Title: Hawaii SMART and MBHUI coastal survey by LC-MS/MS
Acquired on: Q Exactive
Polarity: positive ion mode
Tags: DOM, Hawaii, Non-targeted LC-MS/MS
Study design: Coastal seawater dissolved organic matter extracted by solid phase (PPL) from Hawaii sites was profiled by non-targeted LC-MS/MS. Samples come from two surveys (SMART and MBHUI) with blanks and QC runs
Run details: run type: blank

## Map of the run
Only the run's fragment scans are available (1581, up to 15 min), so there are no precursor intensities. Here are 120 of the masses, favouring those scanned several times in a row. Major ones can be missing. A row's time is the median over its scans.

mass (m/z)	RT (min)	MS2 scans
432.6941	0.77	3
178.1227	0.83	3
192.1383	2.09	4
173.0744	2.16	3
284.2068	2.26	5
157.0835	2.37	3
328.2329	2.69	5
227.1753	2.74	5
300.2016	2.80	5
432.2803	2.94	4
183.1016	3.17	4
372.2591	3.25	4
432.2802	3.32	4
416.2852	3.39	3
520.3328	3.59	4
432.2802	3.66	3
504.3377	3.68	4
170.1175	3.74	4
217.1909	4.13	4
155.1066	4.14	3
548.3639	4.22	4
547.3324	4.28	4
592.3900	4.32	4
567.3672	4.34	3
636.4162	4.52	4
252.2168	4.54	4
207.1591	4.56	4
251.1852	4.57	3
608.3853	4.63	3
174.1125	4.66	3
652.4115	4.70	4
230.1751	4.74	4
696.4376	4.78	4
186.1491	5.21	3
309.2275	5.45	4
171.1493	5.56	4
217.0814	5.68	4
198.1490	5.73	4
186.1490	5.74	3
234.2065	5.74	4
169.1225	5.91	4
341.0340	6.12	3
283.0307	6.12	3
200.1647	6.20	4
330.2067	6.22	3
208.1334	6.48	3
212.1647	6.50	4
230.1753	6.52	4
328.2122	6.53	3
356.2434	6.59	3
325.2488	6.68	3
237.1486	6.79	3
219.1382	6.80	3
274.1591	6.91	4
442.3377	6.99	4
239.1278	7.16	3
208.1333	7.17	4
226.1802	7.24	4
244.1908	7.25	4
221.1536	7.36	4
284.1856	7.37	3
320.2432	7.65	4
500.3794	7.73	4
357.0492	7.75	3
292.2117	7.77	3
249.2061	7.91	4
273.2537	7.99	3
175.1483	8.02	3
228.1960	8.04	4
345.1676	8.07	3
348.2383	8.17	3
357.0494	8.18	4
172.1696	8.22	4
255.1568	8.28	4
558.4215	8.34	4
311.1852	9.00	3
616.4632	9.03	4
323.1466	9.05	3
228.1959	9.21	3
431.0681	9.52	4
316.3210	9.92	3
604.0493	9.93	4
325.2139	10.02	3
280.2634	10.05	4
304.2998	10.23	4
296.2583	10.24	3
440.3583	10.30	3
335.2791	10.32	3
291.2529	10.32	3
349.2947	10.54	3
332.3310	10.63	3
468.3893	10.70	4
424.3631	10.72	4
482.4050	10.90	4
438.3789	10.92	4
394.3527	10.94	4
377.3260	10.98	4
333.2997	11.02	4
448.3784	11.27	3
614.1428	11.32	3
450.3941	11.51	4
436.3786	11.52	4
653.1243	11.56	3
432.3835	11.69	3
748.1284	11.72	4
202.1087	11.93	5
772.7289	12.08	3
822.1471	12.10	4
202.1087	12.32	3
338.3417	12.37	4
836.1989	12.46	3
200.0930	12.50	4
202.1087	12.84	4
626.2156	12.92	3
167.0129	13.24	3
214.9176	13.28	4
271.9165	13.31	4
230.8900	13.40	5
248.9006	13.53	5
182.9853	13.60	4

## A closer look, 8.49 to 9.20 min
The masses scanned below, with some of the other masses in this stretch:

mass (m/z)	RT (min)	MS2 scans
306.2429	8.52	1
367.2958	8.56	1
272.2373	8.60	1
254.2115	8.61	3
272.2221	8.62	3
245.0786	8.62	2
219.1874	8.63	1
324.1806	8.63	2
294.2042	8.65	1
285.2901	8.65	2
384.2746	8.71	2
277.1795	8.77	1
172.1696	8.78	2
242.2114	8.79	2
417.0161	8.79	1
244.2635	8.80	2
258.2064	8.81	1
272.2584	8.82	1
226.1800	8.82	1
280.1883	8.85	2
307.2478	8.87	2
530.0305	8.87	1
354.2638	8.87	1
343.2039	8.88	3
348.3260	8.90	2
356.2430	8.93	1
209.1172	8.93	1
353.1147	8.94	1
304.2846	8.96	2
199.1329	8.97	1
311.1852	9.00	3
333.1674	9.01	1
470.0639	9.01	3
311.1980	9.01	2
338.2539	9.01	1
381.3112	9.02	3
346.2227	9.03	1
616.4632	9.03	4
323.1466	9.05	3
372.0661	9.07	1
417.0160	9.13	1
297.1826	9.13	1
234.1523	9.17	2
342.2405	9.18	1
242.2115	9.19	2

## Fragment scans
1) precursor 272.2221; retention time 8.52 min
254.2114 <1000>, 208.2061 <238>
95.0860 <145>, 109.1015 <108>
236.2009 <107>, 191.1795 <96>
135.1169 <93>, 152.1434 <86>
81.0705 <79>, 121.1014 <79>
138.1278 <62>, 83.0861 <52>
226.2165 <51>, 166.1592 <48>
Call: Ion C15H30NO3+, likely [M+H]+ of C15H29NO3; structure open. (p = 0.98).
Assigned peaks: 254.2114 C15H28NO2+ loss of H2O | 236.2009 C15H26NO+ loss of 2 H2O | 226.2165 C14H28NO+ loss of CH2O2 | 208.2061 C14H26N+ loss of CH2O2 + H2O | 191.1795 C14H23+ | 166.1592 C11H20N+ loss of C4H10O3 | 152.1434 C10H18N+ loss of C5H12O3 | 138.1278 C9H16N+ loss of C6H14O3 | 135.1169 C10H15+ | 121.1014 C9H13+ | 109.1015 C8H13+ loss of C7H17NO3 | 95.0860 C7H11+ loss of C8H19NO3 | 83.0861 C6H11+ loss of C9H19NO3 | 81.0705 C6H9+ loss of C9H21NO3
Ranked candidates for C15H29NO3 [M+H]+: 15-amino-15-oxopentadecanoic acid, NC(=O)CCCCCCCCCCCCCC(=O)O (in silico) 16% | other 84%

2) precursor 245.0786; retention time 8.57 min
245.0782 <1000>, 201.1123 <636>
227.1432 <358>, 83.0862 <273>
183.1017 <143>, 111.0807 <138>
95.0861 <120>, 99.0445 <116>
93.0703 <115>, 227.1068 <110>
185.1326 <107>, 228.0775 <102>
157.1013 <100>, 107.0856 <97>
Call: Ion C12H14NaO4+, likely [M+Na]+ of C12H14O4; structure open.

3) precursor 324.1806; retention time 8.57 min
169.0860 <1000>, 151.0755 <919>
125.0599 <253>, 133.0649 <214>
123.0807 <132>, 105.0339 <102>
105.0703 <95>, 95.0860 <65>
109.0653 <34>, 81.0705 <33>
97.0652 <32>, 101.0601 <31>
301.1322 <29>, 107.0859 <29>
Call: Ion C17H26NO5+, likely [M+NH4]+ of C17H22O5; structure open. (p = 0.93).
Assigned peaks: 169.0860 C9H13O3+ loss of C8H13NO2 | 151.0755 C9H11O2+ loss of C8H15NO3 | 133.0649 C9H9O+ loss of C8H17NO4 | 125.0599 C7H9O2+ loss of C10H17NO3 | 123.0807 C8H11O+ | 105.0703 C8H9+ | 105.0339 C7H5O+ | 95.0860 C7H11+

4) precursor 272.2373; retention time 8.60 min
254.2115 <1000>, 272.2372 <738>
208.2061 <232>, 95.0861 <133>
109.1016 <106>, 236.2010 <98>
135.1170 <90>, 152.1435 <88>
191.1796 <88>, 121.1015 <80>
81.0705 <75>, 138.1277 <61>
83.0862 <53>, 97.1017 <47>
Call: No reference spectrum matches. Formula: undetermined. Fragments with one fitting formula: 152.1435 C10H18N+, 138.1277 C9H16N+, 135.1170 C10H15+, 121.1015 C9H13+, 109.1016 C8H13+, 95.0861 C7H11+, 83.0862 C6H11+, 81.0705 C6H9+.

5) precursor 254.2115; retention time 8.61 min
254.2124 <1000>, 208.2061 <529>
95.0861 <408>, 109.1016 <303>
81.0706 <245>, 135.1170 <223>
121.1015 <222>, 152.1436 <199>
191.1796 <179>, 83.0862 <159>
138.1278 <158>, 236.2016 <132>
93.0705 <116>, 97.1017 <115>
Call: Elutes with scan 1, and together they fit one molecule, C15H29NO3, as [M+H]+ there and [M+H-H2O]+ here. So this ion is probably C15H28NO2+.
Assigned peaks: 254.2124 C15H28NO2+ precursor | 236.2016 C15H26NO+ loss of H2O | 208.2061 C14H26N+ loss of CH2O2 | 191.1796 C14H23+ loss of CH5NO2 | 152.1436 C10H18N+ loss of C5H10O2 | 138.1278 C9H16N+ loss of C6H12O2 | 135.1170 C10H15+ loss of C5H13NO2 | 121.1015 C9H13+ loss of C6H15NO2 | 109.1016 C8H13+ loss of C7H15NO2 | 97.1017 C7H13+ loss of C8H15NO2 | 95.0861 C7H11+ loss of C8H17NO2 | 93.0705 C7H9+ loss of C8H19NO2 | 83.0862 C6H11+ loss of C9H17NO2 | 81.0706 C6H9+ loss of C9H19NO2

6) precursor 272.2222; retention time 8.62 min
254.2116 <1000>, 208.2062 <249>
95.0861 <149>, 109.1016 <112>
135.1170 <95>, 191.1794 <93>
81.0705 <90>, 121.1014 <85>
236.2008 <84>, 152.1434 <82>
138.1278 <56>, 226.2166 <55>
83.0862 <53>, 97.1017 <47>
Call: Ion C15H30NO3+, likely [M+H]+ of C15H29NO3; structure open. (p = 0.98).
Assigned peaks: 254.2116 C15H28NO2+ loss of H2O | 226.2166 C14H28NO+ loss of CH2O2 | 208.2062 C14H26N+ loss of CH2O2 + H2O | 191.1794 C14H23+ | 152.1434 C10H18N+ loss of C5H12O3 | 138.1278 C9H16N+ loss of C6H14O3 | 135.1170 C10H15+ | 121.1014 C9H13+ | 109.1016 C8H13+ loss of C7H17NO3 | 97.1017 C7H13+ loss of C8H17NO3 | 95.0861 C7H11+ loss of C8H19NO3 | 83.0862 C6H11+ loss of C9H19NO3 | 81.0705 C6H9+ loss of C9H21NO3
Ranked candidates for C15H29NO3 [M+H]+: 15-amino-15-oxopentadecanoic acid, NC(=O)CCCCCCCCCCCCCC(=O)O (in silico) 16% | other 84%

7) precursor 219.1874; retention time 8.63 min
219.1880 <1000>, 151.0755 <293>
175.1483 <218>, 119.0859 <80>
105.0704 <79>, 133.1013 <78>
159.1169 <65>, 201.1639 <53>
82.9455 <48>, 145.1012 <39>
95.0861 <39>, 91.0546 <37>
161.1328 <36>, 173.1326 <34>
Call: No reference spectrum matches. Formula: undetermined. Fragments with one fitting formula: 173.1326 C13H17+, 161.1328 C12H17+, 159.1169 C12H15+, 145.1012 C11H13+, 133.1013 C10H13+, 119.0859 C9H11+, 105.0704 C8H9+, 95.0861 C7H11+, 91.0546 C7H7+.

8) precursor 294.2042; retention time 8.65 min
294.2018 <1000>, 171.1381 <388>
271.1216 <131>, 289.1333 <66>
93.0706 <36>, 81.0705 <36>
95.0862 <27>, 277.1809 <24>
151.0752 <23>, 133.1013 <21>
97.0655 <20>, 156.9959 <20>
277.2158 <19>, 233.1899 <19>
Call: Elutes with scan 1, and together they fit one molecule, C15H29NO3, as [M+H]+ there and [M+Na]+ here. Going by this scan only: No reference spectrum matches. Formula: undetermined. Fragments with one fitting formula: 97.0655 C6H9O+, 95.0862 C7H11+, 93.0706 C7H9+, 81.0705 C6H9+.

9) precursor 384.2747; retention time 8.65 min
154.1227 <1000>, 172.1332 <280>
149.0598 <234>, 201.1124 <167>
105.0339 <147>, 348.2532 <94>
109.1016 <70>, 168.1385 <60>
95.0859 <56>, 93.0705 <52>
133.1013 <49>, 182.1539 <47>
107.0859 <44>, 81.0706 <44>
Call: Ion C21H38NO5+, likely [M+H]+ of C21H37NO5; structure open. (p = 0.92).
Assigned peaks: 201.1124 C10H17O4+ loss of C11H21NO | 182.1539 C11H20NO+ | 172.1332 C9H18NO2+ | 168.1385 C10H18NO+ | 154.1227 C9H16NO+ | 149.0598 C9H9O2+ | 133.1013 C10H13+ | 109.1016 C8H13+ | 107.0859 C8H11+ | 105.0339 C7H5O+ | 95.0859 C7H11+ | 93.0705 C7H9+ | 81.0706 C6H9+

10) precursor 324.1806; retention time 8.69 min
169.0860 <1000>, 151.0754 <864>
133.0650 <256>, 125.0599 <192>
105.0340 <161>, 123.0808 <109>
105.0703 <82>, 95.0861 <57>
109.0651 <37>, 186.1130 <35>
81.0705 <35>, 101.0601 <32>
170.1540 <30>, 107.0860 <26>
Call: Ion C17H26NO5+, likely [M+NH4]+ of C17H22O5; structure open. (p = 0.93).
Assigned peaks: 169.0860 C9H13O3+ loss of C8H13NO2 | 151.0754 C9H11O2+ loss of C8H15NO3 | 133.0650 C9H9O+ loss of C8H17NO4 | 125.0599 C7H9O2+ loss of C10H17NO3 | 123.0808 C8H11O+ | 105.0703 C8H9+ | 105.0340 C7H5O+ | 95.0861 C7H11+

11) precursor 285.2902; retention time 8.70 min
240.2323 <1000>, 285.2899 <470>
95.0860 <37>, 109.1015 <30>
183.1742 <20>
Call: Likely N-[3-(Dimethylamino)propyl]dodecanamide, CCCCCCCCCCCC(=O)NCCCN(C)C or a close isomer (C17H36N2O, [M+H]+). (p = 0.88).
Assigned peaks: 285.2899 C17H37N2O+ precursor | 240.2323 C15H30NO+ loss of C2H7N

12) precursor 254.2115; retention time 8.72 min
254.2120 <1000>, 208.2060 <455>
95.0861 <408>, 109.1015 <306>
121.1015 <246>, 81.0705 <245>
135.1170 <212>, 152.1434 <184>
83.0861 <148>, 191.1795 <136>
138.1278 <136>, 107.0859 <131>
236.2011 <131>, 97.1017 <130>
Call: Appears at about the same time as scan 1, and the two masses fit one molecule, C15H29NO3, as [M+H]+ there and [M+H-H2O]+ here. That would make the ion C15H28NO2+.
Assigned peaks: 254.2120 C15H28NO2+ precursor | 236.2011 C15H26NO+ loss of H2O | 208.2060 C14H26N+ loss of CH2O2 | 191.1795 C14H23+ loss of CH5NO2 | 152.1434 C10H18N+ loss of C5H10O2 | 138.1278 C9H16N+ loss of C6H12O2 | 135.1170 C10H15+ loss of C5H13NO2 | 121.1015 C9H13+ loss of C6H15NO2 | 109.1015 C8H13+ loss of C7H15NO2 | 107.0859 C8H11+ loss of C7H17NO2 | 97.1017 C7H13+ loss of C8H15NO2 | 95.0861 C7H11+ loss of C8H17NO2 | 83.0861 C6H11+ loss of C9H17NO2 | 81.0705 C6H9+ loss of C9H19NO2

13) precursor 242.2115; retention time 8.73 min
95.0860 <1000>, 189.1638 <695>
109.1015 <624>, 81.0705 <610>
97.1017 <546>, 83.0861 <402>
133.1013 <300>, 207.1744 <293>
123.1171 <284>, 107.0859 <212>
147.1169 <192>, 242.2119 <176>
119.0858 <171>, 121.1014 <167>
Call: Ion formula C14H28NO2+; adduct and structure open. (p = 1.00).
Assigned peaks: 242.2119 C14H28NO2+ precursor | 207.1744 C14H23O+ loss of H2O + NH3 | 189.1638 C14H21+ loss of 2 H2O + NH3 | 147.1169 C11H15+ | 133.1013 C10H13+ | 123.1171 C9H15+ loss of C5H13NO2 | 121.1014 C9H13+ | 119.0858 C9H11+ | 109.1015 C8H13+ loss of C6H15NO2 | 107.0859 C8H11+ | 97.1017 C7H13+ loss of C7H15NO2 | 95.0860 C7H11+ loss of C7H17NO2 | 83.0861 C6H11+ loss of C8H17NO2 | 81.0705 C6H9+ loss of C8H19NO2

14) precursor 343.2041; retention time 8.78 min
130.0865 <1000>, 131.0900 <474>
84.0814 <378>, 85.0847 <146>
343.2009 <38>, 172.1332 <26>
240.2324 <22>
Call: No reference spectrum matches. Tentative formulas, best first: C17H31N2O3S+, score 0.25. Fragments with one fitting formula: 130.0865 C6H12NO2+, 84.0814 C5H10N+.

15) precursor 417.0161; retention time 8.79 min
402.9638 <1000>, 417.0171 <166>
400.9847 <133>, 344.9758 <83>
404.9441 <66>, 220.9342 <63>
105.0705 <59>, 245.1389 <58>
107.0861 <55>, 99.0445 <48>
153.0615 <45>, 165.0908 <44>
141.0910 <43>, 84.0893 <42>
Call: Reads as inorganic or metal-containing ion. (p = 0.80)

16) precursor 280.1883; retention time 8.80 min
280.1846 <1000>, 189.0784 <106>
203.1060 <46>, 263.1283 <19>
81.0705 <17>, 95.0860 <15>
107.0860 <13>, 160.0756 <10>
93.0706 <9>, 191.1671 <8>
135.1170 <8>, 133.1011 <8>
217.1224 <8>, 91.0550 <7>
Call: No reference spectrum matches. Formula: undetermined. Fragments with one fitting formula: 95.0860 C7H11+, 81.0705 C6H9+.

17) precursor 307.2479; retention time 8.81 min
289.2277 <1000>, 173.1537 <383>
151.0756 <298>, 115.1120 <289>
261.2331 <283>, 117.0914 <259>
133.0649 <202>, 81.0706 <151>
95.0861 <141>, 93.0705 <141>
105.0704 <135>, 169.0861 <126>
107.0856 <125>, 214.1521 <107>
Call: Ion formula probably C16H35O5+. This scan alone may not settle the call.

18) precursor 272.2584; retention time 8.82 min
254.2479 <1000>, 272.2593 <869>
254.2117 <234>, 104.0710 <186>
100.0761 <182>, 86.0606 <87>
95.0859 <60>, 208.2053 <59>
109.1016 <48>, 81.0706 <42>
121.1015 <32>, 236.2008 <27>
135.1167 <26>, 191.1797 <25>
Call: Ion C16H34NO2+, likely [M+H]+ of C16H33NO2; structure open. (p = 0.85).
Assigned peaks: 272.2593 C16H34NO2+ precursor | 254.2479 C16H32NO+ loss of H2O | 109.1016 C8H13+ | 104.0710 C4H10NO2+ loss of C12H24 | 100.0761 C5H10NO+ loss of C11H24O | 95.0859 C7H11+ | 86.0606 C4H8NO+ loss of C12H26O | 81.0706 C6H9+

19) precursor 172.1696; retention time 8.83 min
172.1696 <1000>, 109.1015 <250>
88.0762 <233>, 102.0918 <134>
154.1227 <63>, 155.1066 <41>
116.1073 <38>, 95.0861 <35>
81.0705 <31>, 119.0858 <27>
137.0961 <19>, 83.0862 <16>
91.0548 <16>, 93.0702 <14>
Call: Ion C10H22NO+, likely [M+H]+ of C10H21NO; structure open. (p = 0.94).
Assigned peaks: 172.1696 C10H22NO+ precursor | 116.1073 C6H14NO+ loss of C4H8 | 109.1015 C8H13+ | 102.0918 C5H12NO+ loss of C5H10 | 95.0861 C7H11+ | 93.0702 C7H9+ | 88.0762 C4H10NO+ loss of C6H12 | 83.0862 C6H11+ loss of C4H11NO | 81.0705 C6H9+
Ranked candidates for C10H21NO [M+H]+: Decanamide, CCCCCCCCCC(N)=O 19% | other 81%

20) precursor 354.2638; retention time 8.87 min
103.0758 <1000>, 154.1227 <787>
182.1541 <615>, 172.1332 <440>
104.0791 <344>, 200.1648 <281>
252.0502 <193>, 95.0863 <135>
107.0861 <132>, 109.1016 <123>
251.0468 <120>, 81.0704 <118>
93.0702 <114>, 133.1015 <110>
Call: Ion formula C20H36NO4+; adduct and structure open. (p = 1.00).
Assigned peaks: 200.1648 C11H22NO2+ loss of C9H14O2 | 182.1541 C11H20NO+ loss of C9H16O3 | 172.1332 C9H18NO2+ loss of C11H18O2 | 154.1227 C9H16NO+ | 133.1015 C10H13+ | 109.1016 C8H13+ | 107.0861 C8H11+ | 103.0758 C5H11O2+ | 95.0863 C7H11+ | 93.0702 C7H9+ | 81.0704 C6H9+

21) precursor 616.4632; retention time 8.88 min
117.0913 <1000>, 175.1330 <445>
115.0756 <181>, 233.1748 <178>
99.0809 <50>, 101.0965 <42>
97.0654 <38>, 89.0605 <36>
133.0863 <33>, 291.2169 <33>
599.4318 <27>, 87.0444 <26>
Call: [M+NH4]+ of C30H62O11: PPG (10), CC(O)COC(C)COC(C)COC(C)COC(C)COC(C)COC(C)COC(C)COC(C)COC(C)CO, or an isomer much like it. (p = 0.95). Class: Organooxygen compounds.
Assigned peaks: 233.1748 C12H25O4+ | 175.1330 C9H19O3+ | 117.0913 C6H13O2+ | 115.0756 C6H11O2+ | 101.0965 C6H13O+ | 99.0809 C6H11O+
Ranked candidates for C30H62O11 [M+NH4]+: PPG (10), CC(O)COC(C)COC(C)COC(C)COC(C)COC(C)COC(C)COC(C)COC(C)COC(C)CO 48% | CC(O)COC(C)COC(C)COC(C)COC(C)COCC(C)OCC(C)OCC(C)OCC(C)OCC(C)O 10% | other 42%

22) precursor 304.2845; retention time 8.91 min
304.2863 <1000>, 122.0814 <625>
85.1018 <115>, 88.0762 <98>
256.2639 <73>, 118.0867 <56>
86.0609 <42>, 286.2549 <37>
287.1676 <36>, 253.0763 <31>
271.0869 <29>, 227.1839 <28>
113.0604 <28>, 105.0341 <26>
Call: Tentatively N,N-bis(2-hydroxyethyl)tridecan-1-amine oxide, CCCCCCCCCCCCC[N+]([O-])(CCO)CCO or a related isomer (C17H37NO3, [M+H]+). (p = 0.61).
Assigned peaks: 304.2863 C17H38NO3+ precursor | 256.2639 C16H34NO+ loss of CH4O2 | 122.0814 C4H12NO3+ loss of C13H26 | 118.0867 C5H12NO2+ loss of C12H26O | 113.0604 C6H9O2+ | 88.0762 C4H10NO+ | 86.0609 C4H8NO+ | 85.1018 C6H13+

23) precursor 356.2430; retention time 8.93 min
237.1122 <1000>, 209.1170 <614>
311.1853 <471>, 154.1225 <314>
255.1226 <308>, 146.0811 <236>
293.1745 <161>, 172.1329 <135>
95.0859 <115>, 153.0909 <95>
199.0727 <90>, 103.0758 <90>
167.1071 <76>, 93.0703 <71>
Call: Ion formula probably C19H34NO5+.

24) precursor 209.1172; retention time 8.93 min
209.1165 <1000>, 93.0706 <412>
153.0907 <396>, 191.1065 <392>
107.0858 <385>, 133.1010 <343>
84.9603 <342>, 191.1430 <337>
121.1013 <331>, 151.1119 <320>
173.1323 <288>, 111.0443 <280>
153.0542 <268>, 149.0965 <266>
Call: Ion formula C12H17O3+; adduct and structure open. (p = 0.99).
Assigned peaks: 209.1165 C12H17O3+ precursor | 191.1065 C12H15O2+ loss of H2O | 153.0907 C9H13O2+ loss of C3H4O | 151.1119 C10H15O+ loss of C2H2O2 | 149.0965 C10H13O+ loss of C2H4O2 | 133.1010 C10H13+ loss of C2H4O3 | 121.1013 C9H13+ loss of C3H4O3 | 111.0443 C6H7O2+ loss of C6H10O | 107.0858 C8H11+ loss of C4H6O3 | 93.0706 C7H9+ loss of C5H8O3

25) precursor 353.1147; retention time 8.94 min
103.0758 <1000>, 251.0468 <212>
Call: Ion C17H22O6P+, likely [M+H]+ of C17H21O6P; structure open. (p = 0.74).
Assigned peaks: 251.0468 C12H12O4P+ loss of C5H10O2 | 103.0758 C5H11O2+
Ranked candidates for C17H21O6P [M+H]+: COCCOCCOP(=O)(Oc1ccccc1)Oc1ccccc1 (in silico) 18% | other 82%

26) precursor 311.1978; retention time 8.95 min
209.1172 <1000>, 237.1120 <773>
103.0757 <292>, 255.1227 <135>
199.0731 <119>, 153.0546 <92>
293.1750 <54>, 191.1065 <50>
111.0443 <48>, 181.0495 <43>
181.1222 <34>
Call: Ion formula probably C14H32O5P+. This spectrum alone may not be enough to confirm it. Some main peaks are unassigned, so the spectrum may be mixed.

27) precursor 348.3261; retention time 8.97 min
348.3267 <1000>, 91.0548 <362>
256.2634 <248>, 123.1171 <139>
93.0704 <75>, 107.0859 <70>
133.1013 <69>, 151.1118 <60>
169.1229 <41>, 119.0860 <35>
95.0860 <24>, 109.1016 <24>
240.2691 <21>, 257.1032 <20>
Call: Ion C23H42NO+, likely [M]+ of C23H42NO; structure open. (p = 0.83).
Assigned peaks: 348.3267 C23H42NO+ precursor | 240.2691 C16H34N+ loss of C7H8O | 151.1118 C10H15O+ loss of C13H27N | 133.1013 C10H13+ | 123.1171 C9H15+ | 119.0860 C9H11+ | 109.1016 C8H13+ | 107.0859 C8H11+ | 95.0860 C7H11+ | 93.0704 C7H9+ | 91.0548 C7H7+
Ranked candidates for C23H42NO [M]+: CCCCCCCCCCCCC(O)C[N+](C)(C)Cc1ccccc1 (in silico) 11% | other 89%

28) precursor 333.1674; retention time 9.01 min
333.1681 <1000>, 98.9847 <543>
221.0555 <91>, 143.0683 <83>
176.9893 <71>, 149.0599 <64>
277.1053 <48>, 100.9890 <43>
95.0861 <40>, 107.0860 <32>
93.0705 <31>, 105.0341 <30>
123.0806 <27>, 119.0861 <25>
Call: Ion C17H26NaO5+, likely [M+Na]+ of C17H26O5; structure open. This ion alone may not settle the call. (p = 0.77).
Assigned peaks: 333.1681 C17H26NaO5+ precursor | 277.1053 C13H18NaO5+ loss of C4H8 | 149.0599 C9H9O2+ loss of C8H17NaO3 | 143.0683 C5H12NaO3+ loss of C12H14O2 | 123.0806 C8H11O+ | 119.0861 C9H11+ | 107.0860 C8H11+ | 105.0341 C7H5O+ | 95.0861 C7H11+ | 93.0705 C7H9+

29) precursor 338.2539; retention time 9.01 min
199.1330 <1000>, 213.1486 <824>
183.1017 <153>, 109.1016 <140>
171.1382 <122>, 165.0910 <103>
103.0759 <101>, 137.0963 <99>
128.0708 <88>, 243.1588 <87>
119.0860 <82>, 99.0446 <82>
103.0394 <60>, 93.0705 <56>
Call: Ion C16H36NO6+, likely [M+NH4]+ of C16H32O6; structure open. Some main peaks are unassigned, so the spectrum may be mixed.

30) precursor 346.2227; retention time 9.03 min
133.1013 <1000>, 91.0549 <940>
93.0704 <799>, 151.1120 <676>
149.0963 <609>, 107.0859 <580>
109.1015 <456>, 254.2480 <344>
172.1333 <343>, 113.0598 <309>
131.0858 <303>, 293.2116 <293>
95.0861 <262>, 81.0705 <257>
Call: Ion formula probably C17H32NO6+. (p = 0.79).
Assigned peaks: 172.1333 C9H18NO2+ loss of C8H14O4 | 151.1120 C10H15O+ loss of C7H17NO5 | 149.0963 C10H13O+ | 133.1013 C10H13+ | 131.0858 C10H11+ | 113.0598 C6H9O2+ | 109.1015 C8H13+ | 107.0859 C8H11+ | 95.0861 C7H11+ | 93.0704 C7H9+ | 91.0549 C7H7+ | 81.0705 C6H9+

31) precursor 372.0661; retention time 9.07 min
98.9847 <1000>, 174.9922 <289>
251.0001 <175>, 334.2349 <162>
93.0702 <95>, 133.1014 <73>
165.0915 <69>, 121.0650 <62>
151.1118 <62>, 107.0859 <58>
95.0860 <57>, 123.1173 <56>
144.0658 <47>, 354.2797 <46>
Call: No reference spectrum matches. Formula: undetermined. Fragments with one fitting formula: 133.1014 C10H13+, 123.1173 C9H15+, 121.0650 C8H9O+, 107.0859 C8H11+, 95.0860 C7H11+, 93.0702 C7H9+.

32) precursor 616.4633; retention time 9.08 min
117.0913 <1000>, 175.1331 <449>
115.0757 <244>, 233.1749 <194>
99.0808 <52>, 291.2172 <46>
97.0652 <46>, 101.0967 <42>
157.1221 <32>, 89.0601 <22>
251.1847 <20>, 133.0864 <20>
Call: [M+NH4]+ of C30H62O11: PPG (10), CC(O)COC(C)COC(C)COC(C)COC(C)COC(C)COC(C)COC(C)COC(C)COC(C)CO, or an isomer much like it. (p = 0.95).
Assigned peaks: 291.2172 C15H31O5+ | 233.1749 C12H25O4+ | 175.1331 C9H19O3+ | 117.0913 C6H13O2+ | 115.0757 C6H11O2+ | 101.0967 C6H13O+ | 99.0808 C6H11O+ | 97.0652 C6H9O+
Ranked candidates for C30H62O11 [M+NH4]+: PPG (10), CC(O)COC(C)COC(C)COC(C)COC(C)COC(C)COC(C)COC(C)COC(C)COC(C)CO 48% | CC(O)COC(C)COC(C)COC(C)COC(C)COCC(C)OCC(C)OCC(C)OCC(C)OCC(C)O 10% | other 42%

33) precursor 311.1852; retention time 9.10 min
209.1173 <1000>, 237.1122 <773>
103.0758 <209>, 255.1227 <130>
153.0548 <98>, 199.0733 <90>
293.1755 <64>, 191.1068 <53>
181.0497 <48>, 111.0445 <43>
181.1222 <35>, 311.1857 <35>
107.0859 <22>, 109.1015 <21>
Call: Comes out with scan 28, and the two masses fit one molecule, C17H26O5, as [M+Na]+ there and [M+H]+ here. That would make the ion C17H27O5+.
Assigned peaks: 311.1857 C17H27O5+ precursor | 293.1755 C17H25O4+ loss of H2O | 255.1227 C13H19O5+ loss of C4H8 | 237.1122 C13H17O4+ loss of C4H10O | 209.1173 C12H17O3+ loss of C5H10O2 | 191.1068 C12H15O2+ loss of C5H12O3 | 181.0497 C9H9O4+ loss of C8H18O | 153.0548 C8H9O3+ loss of C9H18O2 | 111.0445 C6H7O2+ | 103.0758 C5H11O2+

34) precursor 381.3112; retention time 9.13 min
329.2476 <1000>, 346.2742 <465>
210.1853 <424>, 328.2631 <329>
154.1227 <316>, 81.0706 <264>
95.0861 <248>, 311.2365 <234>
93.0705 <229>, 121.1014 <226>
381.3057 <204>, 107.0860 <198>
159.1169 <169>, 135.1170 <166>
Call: Ion formula probably C22H41N2O3+. This scan alone may not settle the call. (p = 0.77).
Assigned peaks: 346.2742 C22H36NO2+ loss of H2O + NH3 | 210.1853 C13H24NO+ loss of C9H17NO2 | 159.1169 C12H15+ | 154.1227 C9H16NO+ | 135.1170 C10H15+ | 121.1014 C9H13+ | 107.0860 C8H11+ | 95.0861 C7H11+ | 93.0705 C7H9+ | 81.0706 C6H9+

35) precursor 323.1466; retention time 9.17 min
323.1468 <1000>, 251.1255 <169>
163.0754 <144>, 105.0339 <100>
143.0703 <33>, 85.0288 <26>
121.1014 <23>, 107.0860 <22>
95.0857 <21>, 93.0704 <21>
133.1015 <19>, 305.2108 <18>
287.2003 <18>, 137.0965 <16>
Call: Ion formula probably C15H24NaO6+. (p = 0.65).
Assigned peaks: 323.1468 C15H24NaO6+ precursor | 251.1255 C12H20NaO4+ loss of C3H4O2 | 163.0754 C10H11O2+ | 143.0703 C7H11O3+ loss of C8H13NaO3 | 137.0965 C9H13O+ loss of C6H11NaO5 | 133.1015 C10H13+ loss of C5H11NaO6 | 121.1014 C9H13+ | 107.0860 C8H11+ | 105.0339 C7H5O+ | 95.0857 C7H11+ | 93.0704 C7H9+ | 85.0288 C4H5O2+

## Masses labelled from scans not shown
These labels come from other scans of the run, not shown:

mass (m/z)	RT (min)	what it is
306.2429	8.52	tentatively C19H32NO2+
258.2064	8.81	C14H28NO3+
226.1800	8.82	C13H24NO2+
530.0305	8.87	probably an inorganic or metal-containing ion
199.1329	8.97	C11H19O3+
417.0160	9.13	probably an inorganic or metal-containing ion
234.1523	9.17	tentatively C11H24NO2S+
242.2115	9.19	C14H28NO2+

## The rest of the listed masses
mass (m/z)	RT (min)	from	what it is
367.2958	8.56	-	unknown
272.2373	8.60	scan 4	unknown
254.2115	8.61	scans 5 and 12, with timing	probably [M+H-H2O]+ of the molecule that gives 272.2221 (C15H29NO3)
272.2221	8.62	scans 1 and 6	probably C15H29NO3 [M+H]+
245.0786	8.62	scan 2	probably C12H14O4 [M+Na]+
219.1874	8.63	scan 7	unknown
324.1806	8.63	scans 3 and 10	probably C17H22O5 [M+NH4]+
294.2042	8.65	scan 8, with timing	probably [M+Na]+ of the molecule that gives 272.2221 (C15H29NO3)
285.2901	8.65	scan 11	likely N-[3-(Dimethylamino)propyl]dodecanamide or an isomer, C17H36N2O [M+H]+, usually a lab contaminant
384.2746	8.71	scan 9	probably C21H37NO5 [M+H]+
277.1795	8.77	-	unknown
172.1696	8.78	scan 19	probably C10H21NO [M+H]+
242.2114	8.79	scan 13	C14H28NO2+
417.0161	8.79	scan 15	probably an inorganic or metal-containing ion
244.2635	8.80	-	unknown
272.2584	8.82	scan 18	probably C16H33NO2 [M+H]+
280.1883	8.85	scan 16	unknown
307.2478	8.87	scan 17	tentatively C16H35O5+
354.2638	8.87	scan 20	C20H36NO4+
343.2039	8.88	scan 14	unknown
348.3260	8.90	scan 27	probably C23H42NO [M]+
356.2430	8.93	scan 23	tentatively C19H34NO5+
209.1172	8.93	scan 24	C12H17O3+
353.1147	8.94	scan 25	probably C17H21O6P [M+H]+
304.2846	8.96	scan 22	tentatively N,N-bis(2-hydroxyethyl)tridecan-1-amine oxide or an isomer, C17H37NO3 [M+H]+, usually a lab contaminant
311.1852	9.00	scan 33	probably C17H26O5 [M+H]+
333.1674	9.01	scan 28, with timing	probably [M+Na]+ of the molecule that gives 311.1852 (C17H26O5)
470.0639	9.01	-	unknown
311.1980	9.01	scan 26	tentatively C14H32O5P+ (the spectrum may be mixed)
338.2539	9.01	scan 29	probably C16H32O6 [M+NH4]+ (the spectrum may be mixed)
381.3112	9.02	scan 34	tentatively C22H41N2O3+
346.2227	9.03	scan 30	tentatively C17H32NO6+
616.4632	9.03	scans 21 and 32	PPG (10) or an isomer, C30H62O11 [M+NH4]+, usually a lab contaminant
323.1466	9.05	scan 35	tentatively C15H24NaO6+
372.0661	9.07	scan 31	unknown
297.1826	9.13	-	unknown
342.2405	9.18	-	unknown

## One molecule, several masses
- At 8.62 min, 3 masses probably come from one molecule, C15H29NO3: 272.2221 [M+H]+, 294.2042 [M+Na]+ and 254.2115 [M+H-H2O]+.
- At 9.00 min, 2 masses probably come from one molecule, C17H26O5: 311.1852 [M+H]+ and 333.1674 [M+Na]+.